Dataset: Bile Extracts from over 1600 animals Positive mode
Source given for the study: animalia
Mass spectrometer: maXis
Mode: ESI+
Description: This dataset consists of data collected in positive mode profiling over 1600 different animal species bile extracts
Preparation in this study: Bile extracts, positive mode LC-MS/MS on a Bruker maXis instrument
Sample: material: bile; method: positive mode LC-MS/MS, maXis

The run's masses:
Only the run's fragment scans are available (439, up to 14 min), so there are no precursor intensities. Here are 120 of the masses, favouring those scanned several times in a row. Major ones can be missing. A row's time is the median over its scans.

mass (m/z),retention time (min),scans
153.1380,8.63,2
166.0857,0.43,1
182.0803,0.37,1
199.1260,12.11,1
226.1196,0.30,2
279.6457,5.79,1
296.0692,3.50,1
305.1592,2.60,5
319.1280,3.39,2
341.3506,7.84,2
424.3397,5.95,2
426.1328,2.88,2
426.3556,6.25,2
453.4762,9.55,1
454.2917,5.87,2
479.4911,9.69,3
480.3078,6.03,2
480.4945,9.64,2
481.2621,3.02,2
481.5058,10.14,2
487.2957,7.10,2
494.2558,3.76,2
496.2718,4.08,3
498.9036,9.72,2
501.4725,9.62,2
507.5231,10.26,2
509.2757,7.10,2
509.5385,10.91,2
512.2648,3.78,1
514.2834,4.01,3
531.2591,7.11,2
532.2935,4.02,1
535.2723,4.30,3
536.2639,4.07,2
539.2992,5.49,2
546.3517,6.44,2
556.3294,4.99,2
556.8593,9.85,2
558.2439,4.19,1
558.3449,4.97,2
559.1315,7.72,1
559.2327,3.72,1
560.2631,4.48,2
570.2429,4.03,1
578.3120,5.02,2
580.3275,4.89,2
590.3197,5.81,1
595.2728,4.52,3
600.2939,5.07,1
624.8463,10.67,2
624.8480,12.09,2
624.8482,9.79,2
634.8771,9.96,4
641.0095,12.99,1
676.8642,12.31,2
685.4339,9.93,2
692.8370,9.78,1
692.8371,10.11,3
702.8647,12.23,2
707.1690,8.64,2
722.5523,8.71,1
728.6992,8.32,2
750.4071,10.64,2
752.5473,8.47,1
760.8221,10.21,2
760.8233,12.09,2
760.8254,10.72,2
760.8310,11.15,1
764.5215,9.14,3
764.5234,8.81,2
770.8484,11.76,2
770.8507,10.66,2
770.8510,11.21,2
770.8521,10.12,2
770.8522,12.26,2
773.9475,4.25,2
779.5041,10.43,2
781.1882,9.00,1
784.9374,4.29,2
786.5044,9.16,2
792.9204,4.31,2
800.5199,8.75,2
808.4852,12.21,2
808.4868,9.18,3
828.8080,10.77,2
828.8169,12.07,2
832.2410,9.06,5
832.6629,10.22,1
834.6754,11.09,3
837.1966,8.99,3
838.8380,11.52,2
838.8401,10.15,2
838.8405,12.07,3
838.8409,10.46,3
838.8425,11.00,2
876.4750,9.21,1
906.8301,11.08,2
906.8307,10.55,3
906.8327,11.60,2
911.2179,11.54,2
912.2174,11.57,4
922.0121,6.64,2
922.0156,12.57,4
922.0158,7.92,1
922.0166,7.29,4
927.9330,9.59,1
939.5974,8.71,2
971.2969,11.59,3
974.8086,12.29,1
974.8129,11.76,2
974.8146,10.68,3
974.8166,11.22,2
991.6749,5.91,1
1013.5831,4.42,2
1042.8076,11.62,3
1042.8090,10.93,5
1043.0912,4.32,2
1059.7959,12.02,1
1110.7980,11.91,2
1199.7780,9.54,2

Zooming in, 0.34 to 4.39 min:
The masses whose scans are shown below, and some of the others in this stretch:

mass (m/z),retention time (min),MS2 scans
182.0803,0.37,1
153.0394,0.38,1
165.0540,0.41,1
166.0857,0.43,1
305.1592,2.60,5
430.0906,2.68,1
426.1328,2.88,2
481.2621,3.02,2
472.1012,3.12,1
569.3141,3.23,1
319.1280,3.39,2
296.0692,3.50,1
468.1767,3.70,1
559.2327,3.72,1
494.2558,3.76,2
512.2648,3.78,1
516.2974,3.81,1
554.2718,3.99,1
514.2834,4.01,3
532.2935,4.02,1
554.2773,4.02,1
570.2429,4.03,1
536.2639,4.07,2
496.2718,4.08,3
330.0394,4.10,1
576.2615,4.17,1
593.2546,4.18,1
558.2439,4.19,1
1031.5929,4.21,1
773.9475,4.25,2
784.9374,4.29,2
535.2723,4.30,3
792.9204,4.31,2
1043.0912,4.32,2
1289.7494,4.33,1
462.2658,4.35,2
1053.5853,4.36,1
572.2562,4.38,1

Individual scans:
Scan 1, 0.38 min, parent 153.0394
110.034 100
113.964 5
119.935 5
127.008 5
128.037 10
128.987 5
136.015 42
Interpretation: Likely formula C5H4N4O2 ([M+H]+, ion C5H5N4O2+).
Candidates for C5H4N4O2 [M+H]+, with the chance of each: Oxypurinol, O=c1nc2[nH][nH]cc-2c(=O)[nH]1 0.48; 3a,7-dihydropyrazolo[3,4-d]pyrimidine-4,6-dione, O=C1NC(=O)C2C=NN=C2N1 0.03; something else 0.49
Fragment ions: 110.034: C4H4N3O+ loss of HNCO

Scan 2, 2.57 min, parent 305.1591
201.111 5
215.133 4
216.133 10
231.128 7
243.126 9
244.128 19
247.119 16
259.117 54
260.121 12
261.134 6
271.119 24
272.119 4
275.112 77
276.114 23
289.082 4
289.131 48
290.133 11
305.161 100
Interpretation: Likely formula C15H20N4O3 ([M+H]+, ion C15H21N4O3+).
Candidates for C15H20N4O3 [M+H]+, with the chance of each: COc1cc(Cc2c(C)nc(N)nc2N)cc(OC)c1OC 0.20; COc1cc(Nc2cc(N(C)C)ncn2)cc(OC)c1OC 0.06; CNc1ncc(Cc2cc(OC)c(OC)c(OC)c2)c(N)n1 0.06; something else 0.68
Fragment ions: 305.161: C15H21N4O3+ precursor; 289.131: C14H17N4O3+ loss of CH4; 275.112: C13H15N4O3+ loss of C2H6; 271.119: C14H15N4O2+; 261.134: C13H17N4O2+ loss of C2H4O; 259.117: C13H15N4O2+ loss of C2H6O; 247.119: C12H15N4O2+ loss of C3H6O; 216.133: C9H18N3O3+ loss of C6H3N; 201.111: C11H13N4+

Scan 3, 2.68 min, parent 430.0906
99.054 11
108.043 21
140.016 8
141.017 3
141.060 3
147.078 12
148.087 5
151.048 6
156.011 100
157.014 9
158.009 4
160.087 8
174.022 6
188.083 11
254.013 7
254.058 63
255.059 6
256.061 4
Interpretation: Tentatively Cc1cc(N(C2OC(C(=O)O)C(O)C(O)C2O)S(=O)(=O)c2ccc(N)cc2)no1 (C16H19N3O9S, [M+H]+).
Candidates for C16H19N3O9S [M+H]+, with the chance of each: Cc1cc(N(C2OC(C(=O)O)C(O)C(O)C2O)S(=O)(=O)c2ccc(N)cc2)no1 0.70; Cc1cc(N(C(=O)C2OC(O)C(O)C(O)C2O)S(=O)(=O)c2ccc(N)cc2)no1 0.04; something else 0.26
Fragment ions: 254.058: C10H12N3O3S+; 254.013: C10H8NO5S+; 174.022: C6H8NO3S+; 160.087: C9H10N3+; 158.009: C5H4NO5+; 156.011: C6H6NO2S+; 151.048: C7H7N2O2+; 148.087: C8H10N3+; 140.016: C6H6NOS+; 108.043: C6H6NO+; 99.054: C4H7N2O+

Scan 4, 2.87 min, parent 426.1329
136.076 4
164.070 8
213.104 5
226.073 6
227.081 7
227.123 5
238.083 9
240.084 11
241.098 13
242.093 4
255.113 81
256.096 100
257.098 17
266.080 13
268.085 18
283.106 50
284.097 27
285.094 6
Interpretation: Tentative formulas, best first: C18H24N3O7S+, score 0.12; C20H25ClNO7+, score 0.10.

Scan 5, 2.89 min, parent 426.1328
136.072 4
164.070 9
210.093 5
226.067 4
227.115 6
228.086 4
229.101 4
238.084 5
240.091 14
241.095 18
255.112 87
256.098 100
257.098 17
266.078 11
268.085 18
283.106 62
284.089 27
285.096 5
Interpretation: Tentative formulas, best first: C18H24N3O7S+, score 0.16.

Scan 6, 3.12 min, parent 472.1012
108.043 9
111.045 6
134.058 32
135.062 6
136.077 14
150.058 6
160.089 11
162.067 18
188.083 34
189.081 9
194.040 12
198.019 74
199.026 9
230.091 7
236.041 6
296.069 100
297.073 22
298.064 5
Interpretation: Likely formula C18H21N3O10S ([M+H]+, ion C18H22N3O10S+).
Candidates for C18H21N3O10S [M+H]+, with the chance of each: CC(=O)Nc1ccc(S(=O)(=O)N(c2cc(C)on2)C2OC(C(=O)O)C(O)C(O)C2O)cc1 (in silico) 0.18; CC(=O)Nc1ccc(S(=O)(=O)Nc2cc(CC3OC(C(=O)O)C(O)C(O)C3O)on2)cc1 (in silico) 0.03; something else 0.79
Fragment ions: 296.069: C12H14N3O4S+; 236.041: C7H10NO8+; 230.091: C12H12N3O2+; 199.026: C5H11O6S+; 194.040: C4H8N3O6+; 188.083: C7H14N3OS+; 162.067: C8H8N3O+; 160.089: C6H14N3S+; 150.058: C5H12NO2S+; 136.077: C8H10NO+; 134.058: C8H8NO+; 108.043: C6H6NO+

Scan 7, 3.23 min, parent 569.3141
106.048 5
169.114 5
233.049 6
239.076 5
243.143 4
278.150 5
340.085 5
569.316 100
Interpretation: Tentative composition C24H50NaO13+. This ion alone may not settle the call.

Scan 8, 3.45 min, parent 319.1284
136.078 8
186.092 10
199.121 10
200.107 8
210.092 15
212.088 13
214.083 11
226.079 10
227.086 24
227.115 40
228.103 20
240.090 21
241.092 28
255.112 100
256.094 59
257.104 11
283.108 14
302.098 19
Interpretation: Likely formula C16H18N2O5 ([M+H]+, ion C16H19N2O5+).
Fragment ions: 283.108: C16H15N2O3+ loss of 2 H2O; 256.094: C15H14NO3+ loss of CH5NO2; 255.112: C15H15N2O2+ loss of CH2O2 + H2O; 228.103: C14H14NO2+ loss of C2H5NO3; 227.115: C14H15N2O+ loss of C2H4O4; 210.092: C14H12NO+; 200.107: C13H14NO+; 199.121: C13H15N2+; 186.092: C12H12NO+

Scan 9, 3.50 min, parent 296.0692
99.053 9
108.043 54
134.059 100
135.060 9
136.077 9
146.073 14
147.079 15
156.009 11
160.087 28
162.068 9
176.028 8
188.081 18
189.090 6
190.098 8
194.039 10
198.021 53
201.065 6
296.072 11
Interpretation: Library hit: Acetyl-sulfamethoxazole; C12H13N3O4S; [M+H]+; CC(=O)Nc1ccc(S(=O)(=O)Nc2cc(C)on2)cc1. (Benzenoids / Benzene and substituted derivatives).
Fragment ions: 296.072: C12H14N3O4S+ precursor; 201.065: C11H9N2O2+ loss of CH5NO2S; 198.021: C8H8NO3S+ loss of C4H6N2O; 190.098: C10H12N3O+; 188.081: C10H10N3O+; 160.087: C9H10N3+; 156.009: C6H6NO2S+; 136.077: C8H10NO+; 134.059: C8H8NO+; 108.043: C6H6NO+

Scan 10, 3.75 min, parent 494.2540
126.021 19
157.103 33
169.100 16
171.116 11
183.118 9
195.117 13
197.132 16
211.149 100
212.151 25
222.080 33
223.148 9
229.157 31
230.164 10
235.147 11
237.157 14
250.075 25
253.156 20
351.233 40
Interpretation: Tentative composition C26H40NO6S+. Class: Steroids and steroid derivatives. A better scan would help confirm this.
Fragment ions: 253.156: C18H21O+; 250.075: C9H16NO5S+; 235.147: C18H19+; 229.157: C16H21O+; 223.148: C17H19+; 222.080: C8H16NO4S+; 211.149: C16H19+; 197.132: C15H17+; 195.117: C15H15+; 171.116: C13H15+; 169.100: C13H13+; 157.103: C9H17S+; 126.021: C2H8NO3S+

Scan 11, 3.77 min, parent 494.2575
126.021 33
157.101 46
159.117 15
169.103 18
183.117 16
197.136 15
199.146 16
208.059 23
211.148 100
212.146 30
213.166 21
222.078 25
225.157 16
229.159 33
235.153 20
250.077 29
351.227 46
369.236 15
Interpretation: Tentative composition C26H40NO6S+. Class: Steroids and steroid derivatives. A better scan would help confirm this.
Fragment ions: 222.078: C8H16NO4S+; 213.166: C13H25S+; 212.146: C12H22NS+; 211.148: C16H19+; 208.059: C10H10NO4+; 197.136: C12H21S+; 183.117: C14H15+; 169.103: C10H17S+; 159.117: C12H15+; 157.101: C12H13+; 126.021: C2H8NO3S+

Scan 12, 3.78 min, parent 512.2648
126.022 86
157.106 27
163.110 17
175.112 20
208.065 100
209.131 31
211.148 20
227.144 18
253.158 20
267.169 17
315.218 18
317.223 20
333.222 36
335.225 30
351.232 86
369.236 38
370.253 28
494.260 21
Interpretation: Composition C26H42NO7S+; not identified further.
Candidates, with the chance of each: CC(CCC(=O)NCCS(=O)(=O)O)C1CCC2C3C(O)C(O)C4CC(=O)CCC4(C)C3CC(O)C12C as [M+H-H2O]+ 0.05; CC(CCC(=O)NCCS(=O)(=O)O)C1CCC2C3C(O)CC4=CC(=O)CCC4(C)C3CC(O)C12C as [M+H]+ (in silico) 0.05; something else 0.90
Fragment ions: 494.260: C26H40NO6S+ loss of H2O; 370.253: C24H36NS+; 335.225: C17H35O4S+; 317.223: C24H29+; 315.218: C17H31O5+; 253.158: C18H21O+; 211.148: C16H19+; 209.131: C16H17+; 208.065: C7H14NO4S+; 175.112: C12H15O+; 163.110: C11H15O+; 126.022: C2H8NO3S+

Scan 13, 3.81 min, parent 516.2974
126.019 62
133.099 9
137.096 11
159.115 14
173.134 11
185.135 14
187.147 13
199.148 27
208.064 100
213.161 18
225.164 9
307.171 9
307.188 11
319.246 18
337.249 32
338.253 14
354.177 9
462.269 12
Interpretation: Likely formula C26H45NO7S ([M+H]+, ion C26H46NO7S+).
Candidates for C26H45NO7S [M+H]+, with the chance of each: CC(CCC(=O)NCCS(=O)(=O)O)C1CCC2C3(O)CCC4CC(O)CCC4(C)C3CC(O)C12C 0.07; taurohyocholic acid, CC(CCC(=O)NCCS(=O)(=O)O)C1CCC2C3C(O)C(O)C4CC(O)CCC4(C)C3CCC12C 0.06; CC(CCC(=O)NCCS(=O)(=O)O)C1C(O)CC2C3C(O)CC4CC(O)CCC4(C)C3CCC21C 0.04; Taurocholic acid, CC(CCC(=O)NCCS(=O)(=O)O)C1CCC2C3C(O)CC4CC(O)CCC4(C)C3CC(O)C12C 0.03; something else 0.80
Fragment ions: 462.269: C26H40NO4S+ loss of 3 H2O; 337.249: C24H33O+; 307.188: C18H27O4+; 307.171: C18H27O2S+; 225.164: C17H21+; 208.064: C7H14NO4S+; 199.148: C15H19+; 187.147: C14H19+; 185.135: C11H21S+; 173.134: C10H21S+; 159.115: C12H15+; 137.096: C9H13O+; 126.019: C5H4NO3+

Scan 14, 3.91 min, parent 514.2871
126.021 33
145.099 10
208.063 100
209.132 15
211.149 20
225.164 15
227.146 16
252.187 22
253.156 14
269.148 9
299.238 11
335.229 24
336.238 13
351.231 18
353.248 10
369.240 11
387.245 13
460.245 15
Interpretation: Composition C26H44NO7S+; not identified further. Class: Steroids and steroid derivatives. A better scan would help confirm this.
Candidates for C26H43NO7S [M+H]+, with the chance of each: CC(CCC(=O)NCCS(=O)(=O)O)C1CCC2C3C(=CC(O)C12C)C1(C)CCC(O)CC1CC3O 0.22; CC(CCC(=O)NCCS(=O)(=O)O)C1CCC23C4C(CC(O)C12C)C1(C)CCC(O)CC1CC43O 0.04; something else 0.74
Fragment ions: 369.240: C24H33O3+; 336.238: C16H34NO6+; 253.156: C18H21O+; 227.146: C13H23OS+; 225.164: C17H21+; 209.132: C16H17+; 208.063: C7H14NO4S+; 126.021: C2H8NO3S+

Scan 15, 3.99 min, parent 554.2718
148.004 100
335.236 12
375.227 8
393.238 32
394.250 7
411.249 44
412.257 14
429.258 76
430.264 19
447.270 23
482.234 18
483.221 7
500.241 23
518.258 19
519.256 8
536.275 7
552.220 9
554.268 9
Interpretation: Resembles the [M+Na]+ spectrum of a known compound (CC(CCC(=O)NCCS(=O)(=O)O)C1CCC2C3C(O)CC4CC(=O)CCC4(C)C3CC(O)C12C, m/z 536.2652); the precursor differs by +H2O. That gives C26H45NNaO8S+. The formula is firmer than the structure.
Fragment ions: 554.268: C26H45NNaO8S+ precursor; 429.258: C24H38NaO5+

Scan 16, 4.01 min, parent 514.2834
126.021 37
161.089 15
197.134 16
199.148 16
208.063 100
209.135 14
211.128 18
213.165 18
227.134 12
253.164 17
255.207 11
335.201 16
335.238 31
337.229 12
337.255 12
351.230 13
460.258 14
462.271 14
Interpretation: Likely formula C26H43NO7S ([M+H]+, ion C26H44NO7S+). Class: Steroids and steroid derivatives.
Candidates for C26H43NO7S [M+H]+, with the chance of each: CC(CCC(=O)NCCS(=O)(=O)O)C1C(O)CC2C3C(O)CC4CC(=O)CCC4(C)C3CCC21C (in silico) 0.18; 7-oxo-taurodeoxycholate, CC(CCC(=O)NCCS(=O)(=O)O)C1CCC2C3C(=O)CC4CC(O)CCC4(C)C3CC(O)C12C 0.09; something else 0.73
Fragment ions: 351.230: C24H31O2+; 253.164: C11H25O6+; 213.165: C13H25S+; 209.135: C13H21S+; 208.063: C7H14NO4S+; 199.148: C15H19+; 197.134: C12H21S+; 126.021: C2H8NO3S+

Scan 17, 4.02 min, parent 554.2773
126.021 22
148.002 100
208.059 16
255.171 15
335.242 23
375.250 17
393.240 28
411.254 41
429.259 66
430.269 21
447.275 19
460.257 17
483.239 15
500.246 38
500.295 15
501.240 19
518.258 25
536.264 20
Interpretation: Tentative composition C26H45NNaO8S+. Class: Steroids and steroid derivatives.
Fragment ions: 536.264: C26H43NNaO7S+ loss of H2O; 429.259: C24H38NaO5+; 126.021: C2H8NO3S+

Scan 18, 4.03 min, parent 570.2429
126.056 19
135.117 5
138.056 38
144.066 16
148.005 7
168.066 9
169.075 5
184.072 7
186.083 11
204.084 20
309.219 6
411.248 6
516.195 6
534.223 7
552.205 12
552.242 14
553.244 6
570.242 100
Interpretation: Tentative composition C26H45KNO8S+. This ion alone may not settle the call.
Fragment ions: 570.242: C26H45KNO8S+ precursor; 552.242: C26H43KNO7S+ loss of H2O; 534.223: C26H41KNO6S+ loss of 2 H2O; 204.084: C12H14NS+; 168.066: C8H10NO3+; 148.005: C4H6NO3S+; 144.066: C6H10NO3+; 138.056: C4H12NO2S+; 135.117: C10H15+; 126.056: C6H8NO2+

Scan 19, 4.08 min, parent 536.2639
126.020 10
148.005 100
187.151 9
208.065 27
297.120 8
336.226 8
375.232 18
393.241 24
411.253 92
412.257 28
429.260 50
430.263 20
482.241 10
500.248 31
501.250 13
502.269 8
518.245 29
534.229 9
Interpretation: Elutes with scan 16, and together they fit one molecule, C26H43NO7S, as [M+H]+ there and [M+Na]+ here. The ion is then C26H43NNaO7S+.
Candidates for C26H43NO7S [M+Na]+, with the chance of each: 7-oxo-taurodeoxycholate, CC(CCC(=O)NCCS(=O)(=O)O)C1CCC2C3C(=O)CC4CC(O)CCC4(C)C3CC(O)C12C 0.26; something else 0.74
Fragment ions: 208.065: C7H14NO4S+; 187.151: C11H23S+; 126.020: C2H8NO3S+

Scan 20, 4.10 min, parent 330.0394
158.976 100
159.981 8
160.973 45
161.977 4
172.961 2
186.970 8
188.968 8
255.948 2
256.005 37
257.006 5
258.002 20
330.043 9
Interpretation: Tentatively OCC1COC(Cn2cncn2)(c2ccc(Cl)cc2Cl)O1 (C13H13Cl2N3O3, [M+H]+). Class: Benzene and substituted derivatives.
Candidates for C13H13Cl2N3O3 [M+H]+, with the chance of each: OCC1COC(Cn2cncn2)(c2ccc(Cl)cc2Cl)O1 0.70; CCOC(=O)C(O)(Cn1cncn1)c1ccc(Cl)cc1Cl (in silico) 0.03; something else 0.27
Fragment ions: 330.043: C13H14Cl2N3O3+ precursor; 186.970: C8H5Cl2O+; 160.973: C4H2ClN2O3+; 158.976: C7H5Cl2+

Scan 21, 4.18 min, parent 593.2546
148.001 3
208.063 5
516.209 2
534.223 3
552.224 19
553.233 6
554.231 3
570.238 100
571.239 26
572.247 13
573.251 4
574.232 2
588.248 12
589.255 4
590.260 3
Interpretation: Tentative composition C29H46KO8S+. This ion alone may not settle the call. Some main peaks are unassigned, so the spectrum may be mixed.

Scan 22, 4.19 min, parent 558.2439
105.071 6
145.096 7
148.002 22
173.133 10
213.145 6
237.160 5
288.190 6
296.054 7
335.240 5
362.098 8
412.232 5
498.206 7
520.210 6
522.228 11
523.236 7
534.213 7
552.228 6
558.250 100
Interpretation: Low-mass fragments fit 173.133 C13H17+, 145.096 C6H13N2O2+, 105.071 C8H9+.

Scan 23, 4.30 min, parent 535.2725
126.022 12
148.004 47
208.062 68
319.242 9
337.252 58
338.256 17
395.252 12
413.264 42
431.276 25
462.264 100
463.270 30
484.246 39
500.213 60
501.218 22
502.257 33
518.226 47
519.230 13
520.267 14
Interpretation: Tentative composition C27H44NaO7S+. This ion alone may not settle the call.

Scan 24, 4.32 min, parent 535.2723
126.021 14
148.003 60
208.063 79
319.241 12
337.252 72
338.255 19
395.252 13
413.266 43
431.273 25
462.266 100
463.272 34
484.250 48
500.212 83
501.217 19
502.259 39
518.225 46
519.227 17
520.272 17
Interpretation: Tentative composition C27H44NaO7S+. This ion alone may not settle the call.

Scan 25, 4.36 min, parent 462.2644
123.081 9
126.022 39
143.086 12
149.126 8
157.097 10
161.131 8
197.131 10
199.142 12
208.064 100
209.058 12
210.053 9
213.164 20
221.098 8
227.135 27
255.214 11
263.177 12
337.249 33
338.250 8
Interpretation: Tentative composition C26H40NO4S+. Class: Steroids and steroid derivatives.
Fragment ions: 337.249: C24H33O+; 263.177: C20H23+; 255.214: C16H31S+; 221.098: C13H17OS+; 213.164: C16H21+; 210.053: C13H8NO2+; 209.058: C14H9O2+; 208.064: C7H14NO4S+; 197.131: C15H17+; 161.131: C12H17+; 143.086: C11H11+; 126.022: C2H8NO3S+; 123.081: C8H11O+

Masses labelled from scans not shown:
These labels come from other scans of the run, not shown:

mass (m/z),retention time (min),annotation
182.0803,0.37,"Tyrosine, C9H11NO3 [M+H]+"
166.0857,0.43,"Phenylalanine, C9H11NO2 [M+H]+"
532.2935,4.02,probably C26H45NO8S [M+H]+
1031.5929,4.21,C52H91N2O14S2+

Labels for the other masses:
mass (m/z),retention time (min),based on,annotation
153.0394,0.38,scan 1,probably C5H4N4O2 [M+H]+
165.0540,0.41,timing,probably [M+H-NH3]+ of the molecule that gives 182.0803 (Tyrosine)
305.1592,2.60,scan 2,probably C15H20N4O3 [M+H]+
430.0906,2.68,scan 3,"tentatively Cc1cc(N(C2OC(C(=O)O)C(O)C(O)C2O)S(=O)(=O)c2ccc(N)cc2)no1, C16H19N3O9S [M+H]+"
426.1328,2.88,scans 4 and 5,no label
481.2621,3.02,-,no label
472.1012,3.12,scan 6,probably C18H21N3O10S [M+H]+
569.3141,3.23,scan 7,tentatively C24H50NaO13+
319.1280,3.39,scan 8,probably C16H18N2O5 [M+H]+
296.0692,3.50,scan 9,"putatively Acetyl-sulfamethoxazole, C12H13N3O4S [M+H]+"
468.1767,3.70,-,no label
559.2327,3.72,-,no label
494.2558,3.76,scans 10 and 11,tentatively C26H40NO6S+
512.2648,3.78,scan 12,C26H42NO7S+
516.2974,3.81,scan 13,probably C26H45NO7S [M+H]+
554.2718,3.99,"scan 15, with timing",probably [M+Na]+ of the molecule that gives 532.2935 (C26H45NO8S)
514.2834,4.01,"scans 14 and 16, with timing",probably [M+H-H2O]+ of the molecule that gives 532.2935 (C26H45NO8S)
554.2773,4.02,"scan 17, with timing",probably [M+Na]+ of the molecule that gives 532.2935 (C26H45NO8S)
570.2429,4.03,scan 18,tentatively C26H45KNO8S+
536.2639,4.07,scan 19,probably C26H43NO7S [M+Na]+
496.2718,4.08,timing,probably [M+H-2H2O]+ of the molecule that gives 532.2935 (C26H45NO8S)
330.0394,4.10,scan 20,"tentatively OCC1COC(Cn2cncn2)(c2ccc(Cl)cc2Cl)O1, C13H13Cl2N3O3 [M+H]+"
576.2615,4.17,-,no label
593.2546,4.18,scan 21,tentatively C29H46KO8S+ (the spectrum may be mixed)
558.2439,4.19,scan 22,no label
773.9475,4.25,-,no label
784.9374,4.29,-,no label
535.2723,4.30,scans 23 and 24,tentatively C27H44NaO7S+
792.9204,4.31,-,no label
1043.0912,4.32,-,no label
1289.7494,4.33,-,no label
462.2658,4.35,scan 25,tentatively C26H40NO4S+
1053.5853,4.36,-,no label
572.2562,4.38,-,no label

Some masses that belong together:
- At 0.37 min, 2 masses probably come from one molecule, Tyrosine (C9H11NO3): 182.0803 [M+H]+ and 165.0540 [M+H-NH3]+.
- At 4.02 min, 5 masses probably come from one molecule, C26H45NO8S: 532.2935 [M+H]+, 554.2718 [M+Na]+, 554.2773 [M+Na]+, 514.2834 [M+H-H2O]+ and 496.2718 [M+H-2H2O]+.